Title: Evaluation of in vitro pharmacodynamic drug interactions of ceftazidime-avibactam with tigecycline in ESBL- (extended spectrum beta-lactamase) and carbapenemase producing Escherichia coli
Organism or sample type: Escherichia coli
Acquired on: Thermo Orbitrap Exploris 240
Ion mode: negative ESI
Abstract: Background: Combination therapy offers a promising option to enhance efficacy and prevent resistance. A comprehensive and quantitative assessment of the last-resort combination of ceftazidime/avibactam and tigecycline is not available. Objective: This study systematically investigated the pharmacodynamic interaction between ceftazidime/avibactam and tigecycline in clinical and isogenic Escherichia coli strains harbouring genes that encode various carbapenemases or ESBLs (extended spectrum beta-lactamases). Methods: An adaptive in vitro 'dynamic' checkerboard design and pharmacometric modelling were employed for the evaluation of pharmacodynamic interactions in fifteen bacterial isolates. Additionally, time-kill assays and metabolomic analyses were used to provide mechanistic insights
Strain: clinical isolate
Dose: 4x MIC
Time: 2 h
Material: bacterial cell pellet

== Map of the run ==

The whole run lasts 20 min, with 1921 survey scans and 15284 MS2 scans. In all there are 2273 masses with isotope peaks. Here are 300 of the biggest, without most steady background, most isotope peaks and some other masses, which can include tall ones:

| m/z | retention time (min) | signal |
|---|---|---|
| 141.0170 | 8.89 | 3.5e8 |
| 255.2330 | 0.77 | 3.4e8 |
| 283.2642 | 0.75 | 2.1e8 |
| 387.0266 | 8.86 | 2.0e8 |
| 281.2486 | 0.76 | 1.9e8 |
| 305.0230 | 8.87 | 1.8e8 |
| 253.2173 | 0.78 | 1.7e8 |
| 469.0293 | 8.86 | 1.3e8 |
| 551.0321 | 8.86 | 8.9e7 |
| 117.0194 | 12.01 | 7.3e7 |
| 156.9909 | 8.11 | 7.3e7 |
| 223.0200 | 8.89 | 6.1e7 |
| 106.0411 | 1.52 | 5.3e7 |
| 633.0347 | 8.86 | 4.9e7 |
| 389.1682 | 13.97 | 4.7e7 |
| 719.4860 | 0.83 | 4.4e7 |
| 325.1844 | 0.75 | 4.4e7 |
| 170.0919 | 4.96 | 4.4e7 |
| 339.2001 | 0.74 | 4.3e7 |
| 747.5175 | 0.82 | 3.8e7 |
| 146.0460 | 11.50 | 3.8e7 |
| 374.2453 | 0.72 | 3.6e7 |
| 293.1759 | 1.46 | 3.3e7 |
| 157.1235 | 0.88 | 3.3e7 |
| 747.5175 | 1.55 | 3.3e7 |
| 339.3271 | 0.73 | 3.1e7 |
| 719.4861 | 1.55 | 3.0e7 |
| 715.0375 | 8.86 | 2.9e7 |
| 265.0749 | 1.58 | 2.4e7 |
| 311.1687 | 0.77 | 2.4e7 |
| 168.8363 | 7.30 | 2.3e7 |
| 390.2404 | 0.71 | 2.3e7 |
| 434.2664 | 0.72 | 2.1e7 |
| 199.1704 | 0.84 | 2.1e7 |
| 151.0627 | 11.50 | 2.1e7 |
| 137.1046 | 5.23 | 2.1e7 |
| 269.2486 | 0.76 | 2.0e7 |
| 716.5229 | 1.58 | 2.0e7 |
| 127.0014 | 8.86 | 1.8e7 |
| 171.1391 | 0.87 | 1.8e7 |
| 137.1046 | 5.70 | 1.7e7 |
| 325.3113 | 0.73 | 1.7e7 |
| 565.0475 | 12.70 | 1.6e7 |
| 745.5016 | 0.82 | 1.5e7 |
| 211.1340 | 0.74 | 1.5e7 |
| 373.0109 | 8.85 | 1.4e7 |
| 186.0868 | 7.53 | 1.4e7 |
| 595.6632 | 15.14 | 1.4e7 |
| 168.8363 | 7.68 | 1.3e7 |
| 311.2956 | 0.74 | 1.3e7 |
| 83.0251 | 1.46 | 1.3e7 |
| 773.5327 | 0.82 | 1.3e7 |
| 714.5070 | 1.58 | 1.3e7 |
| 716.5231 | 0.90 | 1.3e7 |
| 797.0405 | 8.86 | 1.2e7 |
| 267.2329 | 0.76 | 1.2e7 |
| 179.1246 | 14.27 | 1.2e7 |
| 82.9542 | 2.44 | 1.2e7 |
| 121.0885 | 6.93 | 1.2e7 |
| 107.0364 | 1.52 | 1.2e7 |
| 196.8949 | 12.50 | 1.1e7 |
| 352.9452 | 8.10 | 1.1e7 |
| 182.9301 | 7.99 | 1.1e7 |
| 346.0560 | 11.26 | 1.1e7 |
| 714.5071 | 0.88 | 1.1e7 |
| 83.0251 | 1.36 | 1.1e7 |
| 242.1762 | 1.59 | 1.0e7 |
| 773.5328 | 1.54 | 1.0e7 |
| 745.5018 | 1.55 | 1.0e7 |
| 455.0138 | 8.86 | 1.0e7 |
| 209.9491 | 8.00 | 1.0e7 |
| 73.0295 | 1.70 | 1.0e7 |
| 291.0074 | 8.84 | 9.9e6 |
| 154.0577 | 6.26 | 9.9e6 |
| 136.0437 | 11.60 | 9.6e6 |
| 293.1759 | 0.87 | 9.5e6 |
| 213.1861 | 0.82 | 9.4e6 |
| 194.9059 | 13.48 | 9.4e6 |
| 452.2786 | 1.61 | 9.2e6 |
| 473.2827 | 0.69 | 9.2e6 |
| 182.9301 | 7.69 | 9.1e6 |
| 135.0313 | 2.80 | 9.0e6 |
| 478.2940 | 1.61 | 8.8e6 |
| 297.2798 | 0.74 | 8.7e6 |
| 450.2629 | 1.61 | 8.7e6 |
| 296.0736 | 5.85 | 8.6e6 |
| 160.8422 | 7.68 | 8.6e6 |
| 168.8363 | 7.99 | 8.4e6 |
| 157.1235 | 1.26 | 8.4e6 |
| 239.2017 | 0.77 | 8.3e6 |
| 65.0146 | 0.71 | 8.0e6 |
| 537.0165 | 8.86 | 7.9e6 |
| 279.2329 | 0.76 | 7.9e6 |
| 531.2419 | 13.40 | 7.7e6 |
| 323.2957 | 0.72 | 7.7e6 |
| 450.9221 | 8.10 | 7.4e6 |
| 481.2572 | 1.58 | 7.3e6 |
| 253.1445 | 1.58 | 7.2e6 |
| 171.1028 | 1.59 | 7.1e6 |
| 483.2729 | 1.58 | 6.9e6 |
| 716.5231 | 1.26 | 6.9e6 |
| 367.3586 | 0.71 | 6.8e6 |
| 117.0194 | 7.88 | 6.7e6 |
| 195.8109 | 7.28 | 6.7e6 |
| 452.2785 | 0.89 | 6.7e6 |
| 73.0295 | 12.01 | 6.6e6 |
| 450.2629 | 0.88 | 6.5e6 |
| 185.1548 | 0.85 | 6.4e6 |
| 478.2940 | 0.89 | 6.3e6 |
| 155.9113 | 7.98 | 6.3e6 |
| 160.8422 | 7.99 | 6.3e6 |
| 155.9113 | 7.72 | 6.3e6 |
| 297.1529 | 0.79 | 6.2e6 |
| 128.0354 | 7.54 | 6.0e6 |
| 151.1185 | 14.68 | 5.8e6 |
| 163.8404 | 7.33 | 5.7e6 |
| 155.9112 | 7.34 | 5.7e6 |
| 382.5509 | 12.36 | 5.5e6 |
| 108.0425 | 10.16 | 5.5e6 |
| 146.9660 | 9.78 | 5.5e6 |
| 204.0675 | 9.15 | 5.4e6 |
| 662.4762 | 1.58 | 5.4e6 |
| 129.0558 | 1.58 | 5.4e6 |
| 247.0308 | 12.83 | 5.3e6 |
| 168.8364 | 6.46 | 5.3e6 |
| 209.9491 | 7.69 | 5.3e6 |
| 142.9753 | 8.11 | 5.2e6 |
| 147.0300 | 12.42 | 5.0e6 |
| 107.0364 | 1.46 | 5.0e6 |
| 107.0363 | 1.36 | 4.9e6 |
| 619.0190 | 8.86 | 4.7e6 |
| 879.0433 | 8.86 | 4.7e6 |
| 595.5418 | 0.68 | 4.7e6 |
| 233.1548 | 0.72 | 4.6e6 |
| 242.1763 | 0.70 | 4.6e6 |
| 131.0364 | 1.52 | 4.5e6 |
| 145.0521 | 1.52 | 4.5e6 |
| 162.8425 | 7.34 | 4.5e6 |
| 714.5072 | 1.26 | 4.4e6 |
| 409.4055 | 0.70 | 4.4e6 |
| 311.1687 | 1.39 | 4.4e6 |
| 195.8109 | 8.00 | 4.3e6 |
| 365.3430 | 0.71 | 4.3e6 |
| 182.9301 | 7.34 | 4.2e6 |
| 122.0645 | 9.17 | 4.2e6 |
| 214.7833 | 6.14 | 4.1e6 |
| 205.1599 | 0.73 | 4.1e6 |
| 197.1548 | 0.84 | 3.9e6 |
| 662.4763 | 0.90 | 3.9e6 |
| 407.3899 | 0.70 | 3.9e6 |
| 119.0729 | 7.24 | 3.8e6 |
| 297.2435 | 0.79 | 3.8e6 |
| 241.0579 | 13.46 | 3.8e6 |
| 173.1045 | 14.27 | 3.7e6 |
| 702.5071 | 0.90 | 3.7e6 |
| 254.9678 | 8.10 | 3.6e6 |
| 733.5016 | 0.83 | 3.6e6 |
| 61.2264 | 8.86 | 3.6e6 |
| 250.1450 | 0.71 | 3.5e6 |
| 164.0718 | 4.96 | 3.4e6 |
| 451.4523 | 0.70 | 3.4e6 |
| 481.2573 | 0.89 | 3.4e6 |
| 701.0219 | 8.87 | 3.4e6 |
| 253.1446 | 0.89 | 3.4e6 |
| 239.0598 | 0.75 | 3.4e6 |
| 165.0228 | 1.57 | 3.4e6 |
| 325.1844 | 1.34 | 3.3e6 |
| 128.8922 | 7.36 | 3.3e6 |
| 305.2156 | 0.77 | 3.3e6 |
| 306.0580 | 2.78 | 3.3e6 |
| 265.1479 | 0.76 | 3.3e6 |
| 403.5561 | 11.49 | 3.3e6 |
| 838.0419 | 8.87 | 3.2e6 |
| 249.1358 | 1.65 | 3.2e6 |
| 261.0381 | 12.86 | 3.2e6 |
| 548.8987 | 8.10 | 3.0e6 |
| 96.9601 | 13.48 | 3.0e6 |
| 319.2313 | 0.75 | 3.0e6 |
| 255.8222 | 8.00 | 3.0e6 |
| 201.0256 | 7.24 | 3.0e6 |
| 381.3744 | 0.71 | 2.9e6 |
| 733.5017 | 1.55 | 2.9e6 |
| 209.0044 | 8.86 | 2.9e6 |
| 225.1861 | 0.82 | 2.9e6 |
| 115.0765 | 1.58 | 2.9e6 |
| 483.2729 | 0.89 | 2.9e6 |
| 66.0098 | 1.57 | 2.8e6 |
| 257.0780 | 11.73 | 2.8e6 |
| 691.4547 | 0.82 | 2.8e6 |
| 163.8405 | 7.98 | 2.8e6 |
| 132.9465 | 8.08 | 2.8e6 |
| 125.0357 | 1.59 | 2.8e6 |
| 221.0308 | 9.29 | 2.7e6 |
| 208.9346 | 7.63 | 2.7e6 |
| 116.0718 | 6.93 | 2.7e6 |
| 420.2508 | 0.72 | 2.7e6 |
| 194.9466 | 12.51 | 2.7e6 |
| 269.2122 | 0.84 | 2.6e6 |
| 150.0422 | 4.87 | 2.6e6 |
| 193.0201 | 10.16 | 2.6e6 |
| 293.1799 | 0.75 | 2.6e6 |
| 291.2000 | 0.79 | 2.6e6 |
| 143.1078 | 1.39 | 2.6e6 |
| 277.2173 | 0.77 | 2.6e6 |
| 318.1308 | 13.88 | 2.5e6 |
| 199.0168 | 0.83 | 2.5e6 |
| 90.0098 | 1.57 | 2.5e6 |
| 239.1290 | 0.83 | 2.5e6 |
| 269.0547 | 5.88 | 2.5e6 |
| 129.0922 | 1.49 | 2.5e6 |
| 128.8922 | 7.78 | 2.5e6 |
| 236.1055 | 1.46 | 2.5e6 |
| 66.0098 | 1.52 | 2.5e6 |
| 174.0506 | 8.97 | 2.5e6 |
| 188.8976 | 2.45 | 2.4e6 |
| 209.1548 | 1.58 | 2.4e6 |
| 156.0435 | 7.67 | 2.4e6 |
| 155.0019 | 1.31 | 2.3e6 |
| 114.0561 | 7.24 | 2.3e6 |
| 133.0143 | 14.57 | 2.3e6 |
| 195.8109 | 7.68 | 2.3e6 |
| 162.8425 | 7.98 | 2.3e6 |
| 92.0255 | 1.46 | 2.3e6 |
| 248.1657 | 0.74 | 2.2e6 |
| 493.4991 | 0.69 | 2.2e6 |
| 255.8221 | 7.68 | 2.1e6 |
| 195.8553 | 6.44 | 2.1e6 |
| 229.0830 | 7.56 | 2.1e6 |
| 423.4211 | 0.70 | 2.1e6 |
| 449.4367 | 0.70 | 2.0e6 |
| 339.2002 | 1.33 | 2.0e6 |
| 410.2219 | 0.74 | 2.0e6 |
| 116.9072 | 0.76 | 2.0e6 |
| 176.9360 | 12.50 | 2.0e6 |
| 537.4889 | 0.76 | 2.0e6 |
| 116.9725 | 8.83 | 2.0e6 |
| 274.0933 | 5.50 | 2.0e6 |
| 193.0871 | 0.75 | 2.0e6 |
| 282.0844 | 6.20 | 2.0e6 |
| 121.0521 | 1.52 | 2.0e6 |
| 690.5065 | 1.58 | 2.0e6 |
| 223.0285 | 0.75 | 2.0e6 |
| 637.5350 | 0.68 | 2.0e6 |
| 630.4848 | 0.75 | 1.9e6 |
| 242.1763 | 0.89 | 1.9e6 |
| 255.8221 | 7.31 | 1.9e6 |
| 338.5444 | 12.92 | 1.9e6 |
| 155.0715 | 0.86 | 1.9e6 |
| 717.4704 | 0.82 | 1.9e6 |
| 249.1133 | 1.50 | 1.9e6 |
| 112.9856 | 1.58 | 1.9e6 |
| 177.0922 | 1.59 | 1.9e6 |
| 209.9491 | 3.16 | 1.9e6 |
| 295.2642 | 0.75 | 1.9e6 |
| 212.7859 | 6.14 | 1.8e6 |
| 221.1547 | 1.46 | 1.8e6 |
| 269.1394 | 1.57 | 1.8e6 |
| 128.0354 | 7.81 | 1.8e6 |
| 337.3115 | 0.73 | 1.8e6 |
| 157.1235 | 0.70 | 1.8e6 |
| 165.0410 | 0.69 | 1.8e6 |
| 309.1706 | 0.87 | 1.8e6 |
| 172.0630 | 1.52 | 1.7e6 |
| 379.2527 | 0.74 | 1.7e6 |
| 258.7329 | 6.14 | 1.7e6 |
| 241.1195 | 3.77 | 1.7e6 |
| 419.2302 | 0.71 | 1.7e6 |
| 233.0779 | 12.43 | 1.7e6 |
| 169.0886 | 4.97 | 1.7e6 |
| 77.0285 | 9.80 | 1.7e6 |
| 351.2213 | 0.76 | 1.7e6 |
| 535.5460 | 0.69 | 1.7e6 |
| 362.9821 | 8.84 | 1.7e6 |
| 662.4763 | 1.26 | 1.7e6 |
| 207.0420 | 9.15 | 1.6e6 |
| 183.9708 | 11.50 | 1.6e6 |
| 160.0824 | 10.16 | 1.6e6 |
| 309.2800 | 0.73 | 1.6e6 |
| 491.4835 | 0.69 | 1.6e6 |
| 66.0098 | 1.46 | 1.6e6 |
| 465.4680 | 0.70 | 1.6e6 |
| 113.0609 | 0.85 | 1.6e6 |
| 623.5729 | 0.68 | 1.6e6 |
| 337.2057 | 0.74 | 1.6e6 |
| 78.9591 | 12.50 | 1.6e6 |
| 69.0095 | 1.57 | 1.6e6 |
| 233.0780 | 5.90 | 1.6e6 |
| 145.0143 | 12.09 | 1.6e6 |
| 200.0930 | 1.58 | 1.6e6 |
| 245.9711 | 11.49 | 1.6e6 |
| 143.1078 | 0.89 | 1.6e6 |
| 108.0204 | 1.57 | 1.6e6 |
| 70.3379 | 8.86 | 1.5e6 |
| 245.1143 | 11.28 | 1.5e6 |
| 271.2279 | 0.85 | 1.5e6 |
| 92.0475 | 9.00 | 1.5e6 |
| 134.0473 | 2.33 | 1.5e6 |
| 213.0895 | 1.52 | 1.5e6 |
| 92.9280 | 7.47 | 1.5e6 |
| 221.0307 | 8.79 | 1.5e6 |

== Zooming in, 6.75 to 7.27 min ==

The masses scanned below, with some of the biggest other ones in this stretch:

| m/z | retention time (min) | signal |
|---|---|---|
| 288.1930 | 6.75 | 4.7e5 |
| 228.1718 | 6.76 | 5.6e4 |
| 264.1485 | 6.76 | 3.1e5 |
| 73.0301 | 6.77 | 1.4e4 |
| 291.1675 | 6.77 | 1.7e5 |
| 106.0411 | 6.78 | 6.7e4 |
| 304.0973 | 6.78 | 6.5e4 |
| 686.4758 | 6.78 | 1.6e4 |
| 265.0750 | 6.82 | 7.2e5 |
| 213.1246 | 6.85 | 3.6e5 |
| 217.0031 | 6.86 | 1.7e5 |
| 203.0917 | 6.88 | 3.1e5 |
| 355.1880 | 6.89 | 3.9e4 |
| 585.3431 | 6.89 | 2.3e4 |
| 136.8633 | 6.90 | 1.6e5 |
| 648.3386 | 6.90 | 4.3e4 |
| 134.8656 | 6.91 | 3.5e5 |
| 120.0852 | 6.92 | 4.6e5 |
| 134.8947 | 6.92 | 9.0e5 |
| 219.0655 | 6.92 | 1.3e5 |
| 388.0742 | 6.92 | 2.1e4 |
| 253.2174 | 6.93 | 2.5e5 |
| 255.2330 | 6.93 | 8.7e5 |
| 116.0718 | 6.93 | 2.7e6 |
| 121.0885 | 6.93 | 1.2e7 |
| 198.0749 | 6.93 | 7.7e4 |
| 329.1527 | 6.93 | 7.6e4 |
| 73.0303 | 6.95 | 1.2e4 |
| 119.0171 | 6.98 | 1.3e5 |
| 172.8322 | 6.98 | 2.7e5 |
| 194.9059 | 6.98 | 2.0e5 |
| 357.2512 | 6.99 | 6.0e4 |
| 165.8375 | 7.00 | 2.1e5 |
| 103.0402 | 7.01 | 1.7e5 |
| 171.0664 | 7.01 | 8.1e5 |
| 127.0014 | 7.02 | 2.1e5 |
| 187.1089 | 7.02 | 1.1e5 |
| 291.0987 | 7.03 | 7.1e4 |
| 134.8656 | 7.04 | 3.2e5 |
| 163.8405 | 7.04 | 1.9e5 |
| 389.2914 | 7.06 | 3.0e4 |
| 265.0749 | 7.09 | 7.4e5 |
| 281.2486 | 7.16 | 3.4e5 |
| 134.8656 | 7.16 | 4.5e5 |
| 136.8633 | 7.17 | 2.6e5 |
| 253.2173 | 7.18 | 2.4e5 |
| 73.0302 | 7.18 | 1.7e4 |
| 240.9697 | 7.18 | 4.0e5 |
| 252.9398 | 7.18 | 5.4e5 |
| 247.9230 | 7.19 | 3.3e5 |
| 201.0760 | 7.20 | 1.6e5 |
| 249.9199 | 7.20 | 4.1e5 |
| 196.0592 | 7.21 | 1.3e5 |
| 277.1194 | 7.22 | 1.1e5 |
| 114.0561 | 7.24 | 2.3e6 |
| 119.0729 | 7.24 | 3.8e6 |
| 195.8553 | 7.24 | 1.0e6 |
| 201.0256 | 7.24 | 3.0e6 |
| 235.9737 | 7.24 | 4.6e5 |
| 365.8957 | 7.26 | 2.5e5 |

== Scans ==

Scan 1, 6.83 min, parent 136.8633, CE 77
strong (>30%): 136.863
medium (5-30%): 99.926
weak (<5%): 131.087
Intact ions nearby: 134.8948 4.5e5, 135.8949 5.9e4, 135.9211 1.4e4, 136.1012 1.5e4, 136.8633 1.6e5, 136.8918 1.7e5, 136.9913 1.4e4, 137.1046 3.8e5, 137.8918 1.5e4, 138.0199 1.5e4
Likely inorganic or metal-containing ion. This scan alone may not settle the call. The spectrum may be mixed.

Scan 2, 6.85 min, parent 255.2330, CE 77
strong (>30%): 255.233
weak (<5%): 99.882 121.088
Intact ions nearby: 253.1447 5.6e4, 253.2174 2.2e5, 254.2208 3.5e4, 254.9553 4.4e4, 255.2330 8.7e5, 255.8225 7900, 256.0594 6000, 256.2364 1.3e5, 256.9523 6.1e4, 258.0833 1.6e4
Composition C16H31O2-; not identified further. This scan alone may not settle the call.

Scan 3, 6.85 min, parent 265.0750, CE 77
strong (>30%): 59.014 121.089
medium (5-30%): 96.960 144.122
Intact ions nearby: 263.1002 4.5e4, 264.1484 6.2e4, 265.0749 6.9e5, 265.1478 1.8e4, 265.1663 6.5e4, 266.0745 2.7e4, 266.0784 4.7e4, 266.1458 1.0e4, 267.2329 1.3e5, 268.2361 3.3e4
C10H17O6S-; most likely C10H18O6S as [M-H]-. No structure assigned. This scan alone may not settle the call.
Assigned peaks: 59.014: C2H3O2- | 96.960: HO4S-

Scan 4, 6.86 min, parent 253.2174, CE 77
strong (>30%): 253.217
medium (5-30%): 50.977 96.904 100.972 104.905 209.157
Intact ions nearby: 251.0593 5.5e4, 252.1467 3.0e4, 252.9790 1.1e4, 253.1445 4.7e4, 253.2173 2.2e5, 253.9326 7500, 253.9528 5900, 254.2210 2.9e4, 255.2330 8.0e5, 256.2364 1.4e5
C16H29O2-; most likely C16H30O2 as [M-H]-. No structure assigned.

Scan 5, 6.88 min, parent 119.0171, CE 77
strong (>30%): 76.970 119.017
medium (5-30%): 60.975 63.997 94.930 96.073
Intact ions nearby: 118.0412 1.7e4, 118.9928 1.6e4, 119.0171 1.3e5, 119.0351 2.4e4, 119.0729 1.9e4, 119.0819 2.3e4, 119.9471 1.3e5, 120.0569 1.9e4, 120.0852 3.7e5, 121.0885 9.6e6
Tentative composition C4H7O2S-.
Assigned peaks: 60.975: CHOS- loss of C3H6O | 76.970: CHO2S- loss of C3H6 | 119.017: precursor

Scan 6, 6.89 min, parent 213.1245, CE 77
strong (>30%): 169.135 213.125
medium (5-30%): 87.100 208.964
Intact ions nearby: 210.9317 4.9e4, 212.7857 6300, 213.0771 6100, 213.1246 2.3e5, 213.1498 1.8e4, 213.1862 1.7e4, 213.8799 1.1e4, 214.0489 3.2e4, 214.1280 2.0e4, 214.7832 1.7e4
C10H17N2O3-; most likely C10H18N2O3 as [M-H]-. No structure assigned.

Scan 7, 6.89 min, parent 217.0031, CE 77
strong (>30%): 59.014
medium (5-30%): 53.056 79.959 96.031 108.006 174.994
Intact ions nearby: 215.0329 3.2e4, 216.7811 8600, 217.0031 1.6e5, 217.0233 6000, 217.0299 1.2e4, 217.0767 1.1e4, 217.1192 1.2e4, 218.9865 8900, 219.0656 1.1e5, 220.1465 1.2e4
Ranked ion formulas (unconfirmed): C4H11O6P2-, score 0.12. Losses from the precursor: C2H2O to 174.994.

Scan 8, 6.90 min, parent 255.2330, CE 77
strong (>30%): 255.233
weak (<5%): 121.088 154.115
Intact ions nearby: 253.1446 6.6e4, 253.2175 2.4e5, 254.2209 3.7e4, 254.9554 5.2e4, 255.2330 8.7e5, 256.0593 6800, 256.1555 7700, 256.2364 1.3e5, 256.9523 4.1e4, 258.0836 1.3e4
Composition C16H31O2-; not identified further. This scan alone may not settle the call.

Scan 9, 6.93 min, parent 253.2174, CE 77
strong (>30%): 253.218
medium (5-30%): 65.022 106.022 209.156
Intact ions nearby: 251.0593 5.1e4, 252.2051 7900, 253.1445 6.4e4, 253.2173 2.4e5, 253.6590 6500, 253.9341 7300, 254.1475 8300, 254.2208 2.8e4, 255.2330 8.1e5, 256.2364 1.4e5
A weak lead: FA 16:1, C16H30O2, [M-H]-.
Assigned peaks: 209.156: C13H21O2- loss of C3H8 | 253.218: precursor

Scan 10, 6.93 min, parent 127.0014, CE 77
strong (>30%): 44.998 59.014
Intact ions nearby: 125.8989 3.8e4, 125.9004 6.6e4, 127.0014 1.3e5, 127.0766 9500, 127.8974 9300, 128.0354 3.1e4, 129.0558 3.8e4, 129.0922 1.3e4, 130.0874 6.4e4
Likely salt cluster ion: C3H4O4Na-.

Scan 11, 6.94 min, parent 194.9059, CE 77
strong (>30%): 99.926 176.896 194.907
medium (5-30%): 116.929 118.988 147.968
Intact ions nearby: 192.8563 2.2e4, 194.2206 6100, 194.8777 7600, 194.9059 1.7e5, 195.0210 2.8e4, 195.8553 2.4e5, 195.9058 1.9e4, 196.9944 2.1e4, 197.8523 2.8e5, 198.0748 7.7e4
Likely inorganic or metal-containing ion.

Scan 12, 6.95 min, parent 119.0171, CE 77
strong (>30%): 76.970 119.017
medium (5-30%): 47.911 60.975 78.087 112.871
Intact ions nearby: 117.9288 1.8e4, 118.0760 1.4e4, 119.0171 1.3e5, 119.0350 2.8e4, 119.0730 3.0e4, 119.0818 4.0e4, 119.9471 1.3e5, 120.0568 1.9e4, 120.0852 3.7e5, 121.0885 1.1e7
Composition C4H7O2S-; not identified further. This scan alone may not settle the call.
Chance of each structure for C4H8O2S [M-H]-: 3-(Methylthio)propionic acid, CSCCC(=O)O 0.23 | something else 0.77
Assigned peaks: 60.975: CHOS- loss of C3H6O | 76.970: CHO2S- loss of C3H6 | 119.017: precursor

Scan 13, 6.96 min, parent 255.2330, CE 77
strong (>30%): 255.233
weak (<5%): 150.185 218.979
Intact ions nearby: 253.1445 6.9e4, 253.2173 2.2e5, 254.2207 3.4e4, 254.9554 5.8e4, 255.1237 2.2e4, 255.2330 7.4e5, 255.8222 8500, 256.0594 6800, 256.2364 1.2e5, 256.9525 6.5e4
Composition C16H31O2-; not identified further. This scan alone may not settle the call.

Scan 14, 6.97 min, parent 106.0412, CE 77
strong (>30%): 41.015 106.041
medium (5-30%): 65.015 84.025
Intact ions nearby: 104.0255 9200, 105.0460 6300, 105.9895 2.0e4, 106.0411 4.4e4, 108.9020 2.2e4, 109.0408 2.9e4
C5H4N3-; most likely C5H5N3 as [M-H]-. No structure assigned.
Assigned peaks: 65.015: C3HN2- loss of C2H3N | 106.041: precursor

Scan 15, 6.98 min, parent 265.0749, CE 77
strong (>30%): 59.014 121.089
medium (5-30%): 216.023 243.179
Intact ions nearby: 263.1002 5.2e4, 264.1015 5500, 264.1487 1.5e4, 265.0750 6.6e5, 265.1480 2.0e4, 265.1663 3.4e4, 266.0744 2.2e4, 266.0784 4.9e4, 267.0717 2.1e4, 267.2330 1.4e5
C10H17O6S-; most likely C10H18O6S as [M-H]-. No structure assigned. This scan alone may not settle the call.
Assigned peaks: 59.014: C2H3O2-

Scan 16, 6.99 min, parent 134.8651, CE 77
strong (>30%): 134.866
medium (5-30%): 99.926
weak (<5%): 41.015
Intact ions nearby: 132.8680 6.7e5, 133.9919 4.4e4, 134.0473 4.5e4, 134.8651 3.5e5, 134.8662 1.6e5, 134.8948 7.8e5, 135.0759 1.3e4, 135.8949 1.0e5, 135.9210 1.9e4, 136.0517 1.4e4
Likely inorganic or metal-containing ion. This scan alone may not settle the call. The spectrum may be mixed.

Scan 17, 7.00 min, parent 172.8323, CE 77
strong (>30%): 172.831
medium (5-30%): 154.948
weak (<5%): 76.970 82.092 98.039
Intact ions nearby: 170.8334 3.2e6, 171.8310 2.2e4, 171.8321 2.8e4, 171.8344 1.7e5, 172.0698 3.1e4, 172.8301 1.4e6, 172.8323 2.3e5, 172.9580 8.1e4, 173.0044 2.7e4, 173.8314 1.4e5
Likely inorganic or metal-containing ion.

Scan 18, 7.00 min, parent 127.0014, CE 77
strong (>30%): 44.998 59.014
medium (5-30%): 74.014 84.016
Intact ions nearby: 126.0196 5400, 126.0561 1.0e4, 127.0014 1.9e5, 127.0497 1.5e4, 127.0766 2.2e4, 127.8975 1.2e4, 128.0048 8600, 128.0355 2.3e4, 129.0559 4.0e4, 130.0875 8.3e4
Likely salt cluster ion: C3H4O4Na-. This scan alone may not settle the call.

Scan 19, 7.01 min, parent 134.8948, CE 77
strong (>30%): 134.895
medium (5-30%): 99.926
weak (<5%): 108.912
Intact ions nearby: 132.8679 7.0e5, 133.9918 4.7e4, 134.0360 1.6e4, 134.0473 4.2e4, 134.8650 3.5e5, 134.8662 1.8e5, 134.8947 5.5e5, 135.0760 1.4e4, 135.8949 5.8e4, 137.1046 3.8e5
Likely inorganic or metal-containing ion. This scan alone may not settle the call. The spectrum may be mixed.

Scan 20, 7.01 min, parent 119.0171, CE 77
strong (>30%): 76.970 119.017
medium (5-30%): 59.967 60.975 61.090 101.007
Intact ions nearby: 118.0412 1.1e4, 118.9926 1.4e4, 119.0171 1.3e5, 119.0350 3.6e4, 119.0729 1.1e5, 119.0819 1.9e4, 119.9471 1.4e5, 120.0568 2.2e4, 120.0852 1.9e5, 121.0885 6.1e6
Tentative composition C4H7O2S-. Likely class: Sulfonyls. The spectrum may be mixed.
Assigned peaks: 60.975: CHOS- loss of C3H6O | 76.970: CHO2S- loss of C3H6 | 101.007: C4H5OS- loss of H2O | 119.017: precursor

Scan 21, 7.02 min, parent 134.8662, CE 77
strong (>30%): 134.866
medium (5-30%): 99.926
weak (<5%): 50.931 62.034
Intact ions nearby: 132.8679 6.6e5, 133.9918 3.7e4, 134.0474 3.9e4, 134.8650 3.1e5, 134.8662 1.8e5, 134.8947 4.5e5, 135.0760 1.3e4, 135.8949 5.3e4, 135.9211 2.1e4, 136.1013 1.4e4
Likely inorganic or metal-containing ion. This scan alone may not settle the call. The spectrum may be mixed.

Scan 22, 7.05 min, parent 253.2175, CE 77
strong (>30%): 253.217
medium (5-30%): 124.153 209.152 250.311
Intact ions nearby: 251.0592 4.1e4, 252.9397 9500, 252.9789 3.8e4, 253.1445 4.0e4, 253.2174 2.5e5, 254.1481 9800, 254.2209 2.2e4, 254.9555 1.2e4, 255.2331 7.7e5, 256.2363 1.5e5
C16H29O2-; most likely C16H30O2 as [M-H]-. No structure assigned.

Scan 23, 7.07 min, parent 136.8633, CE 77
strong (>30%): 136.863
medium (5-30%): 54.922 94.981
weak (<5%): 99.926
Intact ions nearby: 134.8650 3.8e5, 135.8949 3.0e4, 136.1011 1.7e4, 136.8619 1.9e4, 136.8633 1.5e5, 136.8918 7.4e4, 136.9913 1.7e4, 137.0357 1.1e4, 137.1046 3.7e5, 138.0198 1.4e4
Likely inorganic or metal-containing ion. This scan alone may not settle the call. The spectrum may be mixed.

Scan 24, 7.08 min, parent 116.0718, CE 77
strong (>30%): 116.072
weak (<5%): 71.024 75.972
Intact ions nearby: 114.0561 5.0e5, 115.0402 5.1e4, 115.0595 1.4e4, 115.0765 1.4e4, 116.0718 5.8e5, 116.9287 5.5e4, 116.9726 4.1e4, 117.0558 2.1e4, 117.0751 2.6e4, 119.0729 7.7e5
Composition C5H10NO2-; not identified further. This scan alone may not settle the call.

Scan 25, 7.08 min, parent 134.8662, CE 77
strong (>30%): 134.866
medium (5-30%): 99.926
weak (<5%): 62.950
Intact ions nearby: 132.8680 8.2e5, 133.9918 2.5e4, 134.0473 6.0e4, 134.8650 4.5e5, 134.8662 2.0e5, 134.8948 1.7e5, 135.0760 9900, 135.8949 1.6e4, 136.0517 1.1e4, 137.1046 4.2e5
Likely inorganic or metal-containing ion. This scan alone may not settle the call.

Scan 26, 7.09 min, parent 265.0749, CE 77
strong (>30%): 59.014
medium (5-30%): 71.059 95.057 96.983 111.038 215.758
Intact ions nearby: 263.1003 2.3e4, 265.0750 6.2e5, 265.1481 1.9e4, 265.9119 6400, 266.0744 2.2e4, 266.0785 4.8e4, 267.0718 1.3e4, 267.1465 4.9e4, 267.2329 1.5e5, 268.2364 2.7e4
C10H17O6S-; most likely C10H18O6S as [M-H]-. No structure assigned. This scan alone may not settle the call.
Assigned peaks: 59.014: C2H3O2-

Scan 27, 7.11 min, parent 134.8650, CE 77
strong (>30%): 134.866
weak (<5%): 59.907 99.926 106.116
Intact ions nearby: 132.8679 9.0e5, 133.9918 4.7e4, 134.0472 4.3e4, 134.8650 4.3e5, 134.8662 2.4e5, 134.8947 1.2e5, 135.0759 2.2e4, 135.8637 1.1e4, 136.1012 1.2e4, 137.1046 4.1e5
Likely inorganic or metal-containing ion. This scan alone may not settle the call.

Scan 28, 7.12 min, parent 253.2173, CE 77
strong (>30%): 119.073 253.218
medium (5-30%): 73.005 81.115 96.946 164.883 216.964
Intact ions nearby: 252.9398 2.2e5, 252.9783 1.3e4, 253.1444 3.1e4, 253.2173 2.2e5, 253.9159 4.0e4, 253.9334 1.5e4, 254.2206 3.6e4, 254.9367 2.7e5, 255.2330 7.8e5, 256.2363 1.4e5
Tentative composition C16H29O2-. The spectrum may be mixed.

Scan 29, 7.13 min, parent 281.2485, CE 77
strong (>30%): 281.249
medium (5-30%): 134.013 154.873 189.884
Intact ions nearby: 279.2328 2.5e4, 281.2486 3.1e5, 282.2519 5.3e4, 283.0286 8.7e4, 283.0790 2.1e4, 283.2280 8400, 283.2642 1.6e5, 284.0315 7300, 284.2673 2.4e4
Composition C18H33O2-; not identified further.

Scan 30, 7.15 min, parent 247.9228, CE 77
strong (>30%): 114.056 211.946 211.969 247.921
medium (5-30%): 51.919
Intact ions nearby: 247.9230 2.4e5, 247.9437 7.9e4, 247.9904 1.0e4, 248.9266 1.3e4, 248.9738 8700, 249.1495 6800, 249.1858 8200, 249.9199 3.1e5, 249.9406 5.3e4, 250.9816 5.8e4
Likely inorganic or metal-containing ion. This scan alone may not settle the call.

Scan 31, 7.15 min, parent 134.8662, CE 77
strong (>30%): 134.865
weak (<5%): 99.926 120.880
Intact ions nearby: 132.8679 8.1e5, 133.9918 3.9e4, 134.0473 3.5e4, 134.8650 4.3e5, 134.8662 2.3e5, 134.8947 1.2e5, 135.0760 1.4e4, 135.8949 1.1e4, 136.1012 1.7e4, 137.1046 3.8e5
Likely inorganic or metal-containing ion. This scan alone may not settle the call.

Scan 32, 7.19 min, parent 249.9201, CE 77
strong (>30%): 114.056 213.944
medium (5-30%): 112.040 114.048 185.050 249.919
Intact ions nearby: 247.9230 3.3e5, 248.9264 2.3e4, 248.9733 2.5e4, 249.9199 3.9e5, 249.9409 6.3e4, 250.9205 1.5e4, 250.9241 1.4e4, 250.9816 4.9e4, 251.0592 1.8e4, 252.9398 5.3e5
Losses from the precursor: HCl to 213.944.

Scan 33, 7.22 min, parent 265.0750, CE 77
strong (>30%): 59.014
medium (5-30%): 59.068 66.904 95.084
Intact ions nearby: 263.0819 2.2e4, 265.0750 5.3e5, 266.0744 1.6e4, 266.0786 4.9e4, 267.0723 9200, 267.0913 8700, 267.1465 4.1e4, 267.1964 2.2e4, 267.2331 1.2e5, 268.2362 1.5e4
C10H17O6S-; most likely C10H18O6S as [M-H]-. No structure assigned. This scan alone may not settle the call.
Assigned peaks: 59.014: C2H3O2-

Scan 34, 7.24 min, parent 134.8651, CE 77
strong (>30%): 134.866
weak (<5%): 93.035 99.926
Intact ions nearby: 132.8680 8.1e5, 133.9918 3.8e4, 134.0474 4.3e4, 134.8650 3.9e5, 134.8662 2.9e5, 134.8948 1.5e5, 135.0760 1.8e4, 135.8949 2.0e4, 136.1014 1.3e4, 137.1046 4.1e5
Likely inorganic or metal-containing ion. This scan alone may not settle the call. The spectrum may be mixed.

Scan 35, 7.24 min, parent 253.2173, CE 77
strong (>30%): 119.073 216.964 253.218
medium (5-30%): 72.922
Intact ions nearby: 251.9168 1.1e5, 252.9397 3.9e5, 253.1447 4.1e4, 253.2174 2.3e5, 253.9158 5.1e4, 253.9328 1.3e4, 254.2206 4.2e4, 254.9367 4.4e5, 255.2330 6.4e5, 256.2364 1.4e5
Composition C16H29O2-; not identified further. Much of the strong signal is not assigned to this ion. The spectrum may be mixed.

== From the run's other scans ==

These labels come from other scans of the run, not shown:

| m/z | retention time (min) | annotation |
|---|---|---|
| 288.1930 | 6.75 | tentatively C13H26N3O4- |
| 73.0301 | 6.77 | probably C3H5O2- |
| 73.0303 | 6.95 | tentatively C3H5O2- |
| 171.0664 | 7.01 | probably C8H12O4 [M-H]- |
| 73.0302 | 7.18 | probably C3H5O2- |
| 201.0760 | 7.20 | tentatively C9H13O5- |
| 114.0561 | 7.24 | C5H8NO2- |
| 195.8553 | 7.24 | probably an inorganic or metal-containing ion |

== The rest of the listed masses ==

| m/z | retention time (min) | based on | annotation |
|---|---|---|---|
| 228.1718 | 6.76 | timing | probably [M-H]- of the molecule that gives 288.1930 (tentatively C11H23N3O2) |
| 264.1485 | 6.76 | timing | probably [M+Cl]- of the molecule that gives 288.1930 (tentatively C11H23N3O2) |
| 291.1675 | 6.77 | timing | probably [M+NO3]- of the molecule that gives 288.1930 (tentatively C11H23N3O2) |
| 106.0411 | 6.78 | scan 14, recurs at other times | probably C5H5N3 [M-H]- (perhaps background, or a peak's tail) |
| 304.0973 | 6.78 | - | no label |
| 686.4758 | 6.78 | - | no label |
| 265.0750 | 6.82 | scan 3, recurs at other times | probably C10H18O6S [M-H]- (perhaps background, or a peak's tail) |
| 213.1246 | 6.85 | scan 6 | probably C10H18N2O3 [M-H]- |
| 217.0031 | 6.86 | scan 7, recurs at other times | no label (perhaps background, or a peak's tail) |
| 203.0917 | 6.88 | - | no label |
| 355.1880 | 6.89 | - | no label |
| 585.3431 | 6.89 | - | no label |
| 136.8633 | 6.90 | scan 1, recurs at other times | probably an inorganic or metal-containing ion (perhaps background, or a peak's tail) |
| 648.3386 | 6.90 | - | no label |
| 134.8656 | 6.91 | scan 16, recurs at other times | probably an inorganic or metal-containing ion (perhaps background, or a peak's tail) |
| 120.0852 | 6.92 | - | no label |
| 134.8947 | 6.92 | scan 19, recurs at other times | probably an inorganic or metal-containing ion (perhaps background, or a peak's tail) |
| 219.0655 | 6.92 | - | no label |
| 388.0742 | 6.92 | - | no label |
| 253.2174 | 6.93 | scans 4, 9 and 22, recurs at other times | tentatively FA 16:1, C16H30O2 [M-H]- (perhaps background, or a peak's tail) |
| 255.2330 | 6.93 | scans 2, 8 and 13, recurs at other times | probably C16H31O2- (perhaps background, or a peak's tail) |
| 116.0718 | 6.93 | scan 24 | probably C5H10NO2- |
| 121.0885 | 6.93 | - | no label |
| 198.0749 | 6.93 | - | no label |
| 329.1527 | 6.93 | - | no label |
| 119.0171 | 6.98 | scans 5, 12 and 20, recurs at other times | tentatively C4H7O2S- (perhaps background, or a peak's tail) |
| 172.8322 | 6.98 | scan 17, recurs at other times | probably an inorganic or metal-containing ion (perhaps background, or a peak's tail) |
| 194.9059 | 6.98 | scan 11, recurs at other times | probably an inorganic or metal-containing ion (perhaps background, or a peak's tail) |
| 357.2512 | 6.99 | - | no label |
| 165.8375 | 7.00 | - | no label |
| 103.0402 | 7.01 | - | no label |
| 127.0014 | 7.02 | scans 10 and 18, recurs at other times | probably a salt cluster ion (perhaps background, or a peak's tail) |
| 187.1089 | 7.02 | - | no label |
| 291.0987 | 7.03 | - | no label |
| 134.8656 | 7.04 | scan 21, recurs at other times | probably an inorganic or metal-containing ion (perhaps background, or a peak's tail) |
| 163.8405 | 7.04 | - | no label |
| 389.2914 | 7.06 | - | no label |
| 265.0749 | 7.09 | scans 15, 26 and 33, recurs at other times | probably C10H18O6S [M-H]- (perhaps background, or a peak's tail) |
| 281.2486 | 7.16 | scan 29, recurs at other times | probably C18H33O2- (perhaps background, or a peak's tail) |
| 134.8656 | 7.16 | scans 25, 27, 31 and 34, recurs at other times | probably an inorganic or metal-containing ion (perhaps background, or a peak's tail) |
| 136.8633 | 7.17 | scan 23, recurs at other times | probably an inorganic or metal-containing ion (perhaps background, or a peak's tail) |
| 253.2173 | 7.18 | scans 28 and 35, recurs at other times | tentatively C16H29O2- (the spectrum may be mixed) (perhaps background, or a peak's tail) |
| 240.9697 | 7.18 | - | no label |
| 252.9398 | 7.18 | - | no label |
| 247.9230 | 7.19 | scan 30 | probably an inorganic or metal-containing ion |
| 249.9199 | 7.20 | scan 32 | no label |
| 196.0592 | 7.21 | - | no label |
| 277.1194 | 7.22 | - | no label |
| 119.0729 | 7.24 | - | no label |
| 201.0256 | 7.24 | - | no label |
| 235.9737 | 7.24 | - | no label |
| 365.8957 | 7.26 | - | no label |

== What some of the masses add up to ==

- At 6.75 min, 4 masses probably come from one molecule, C11H23N3O2: 288.1930 [M+CH3COO]-, 228.1718 [M-H]-, 264.1485 [M+Cl]- and 291.1675 [M+NO3]-.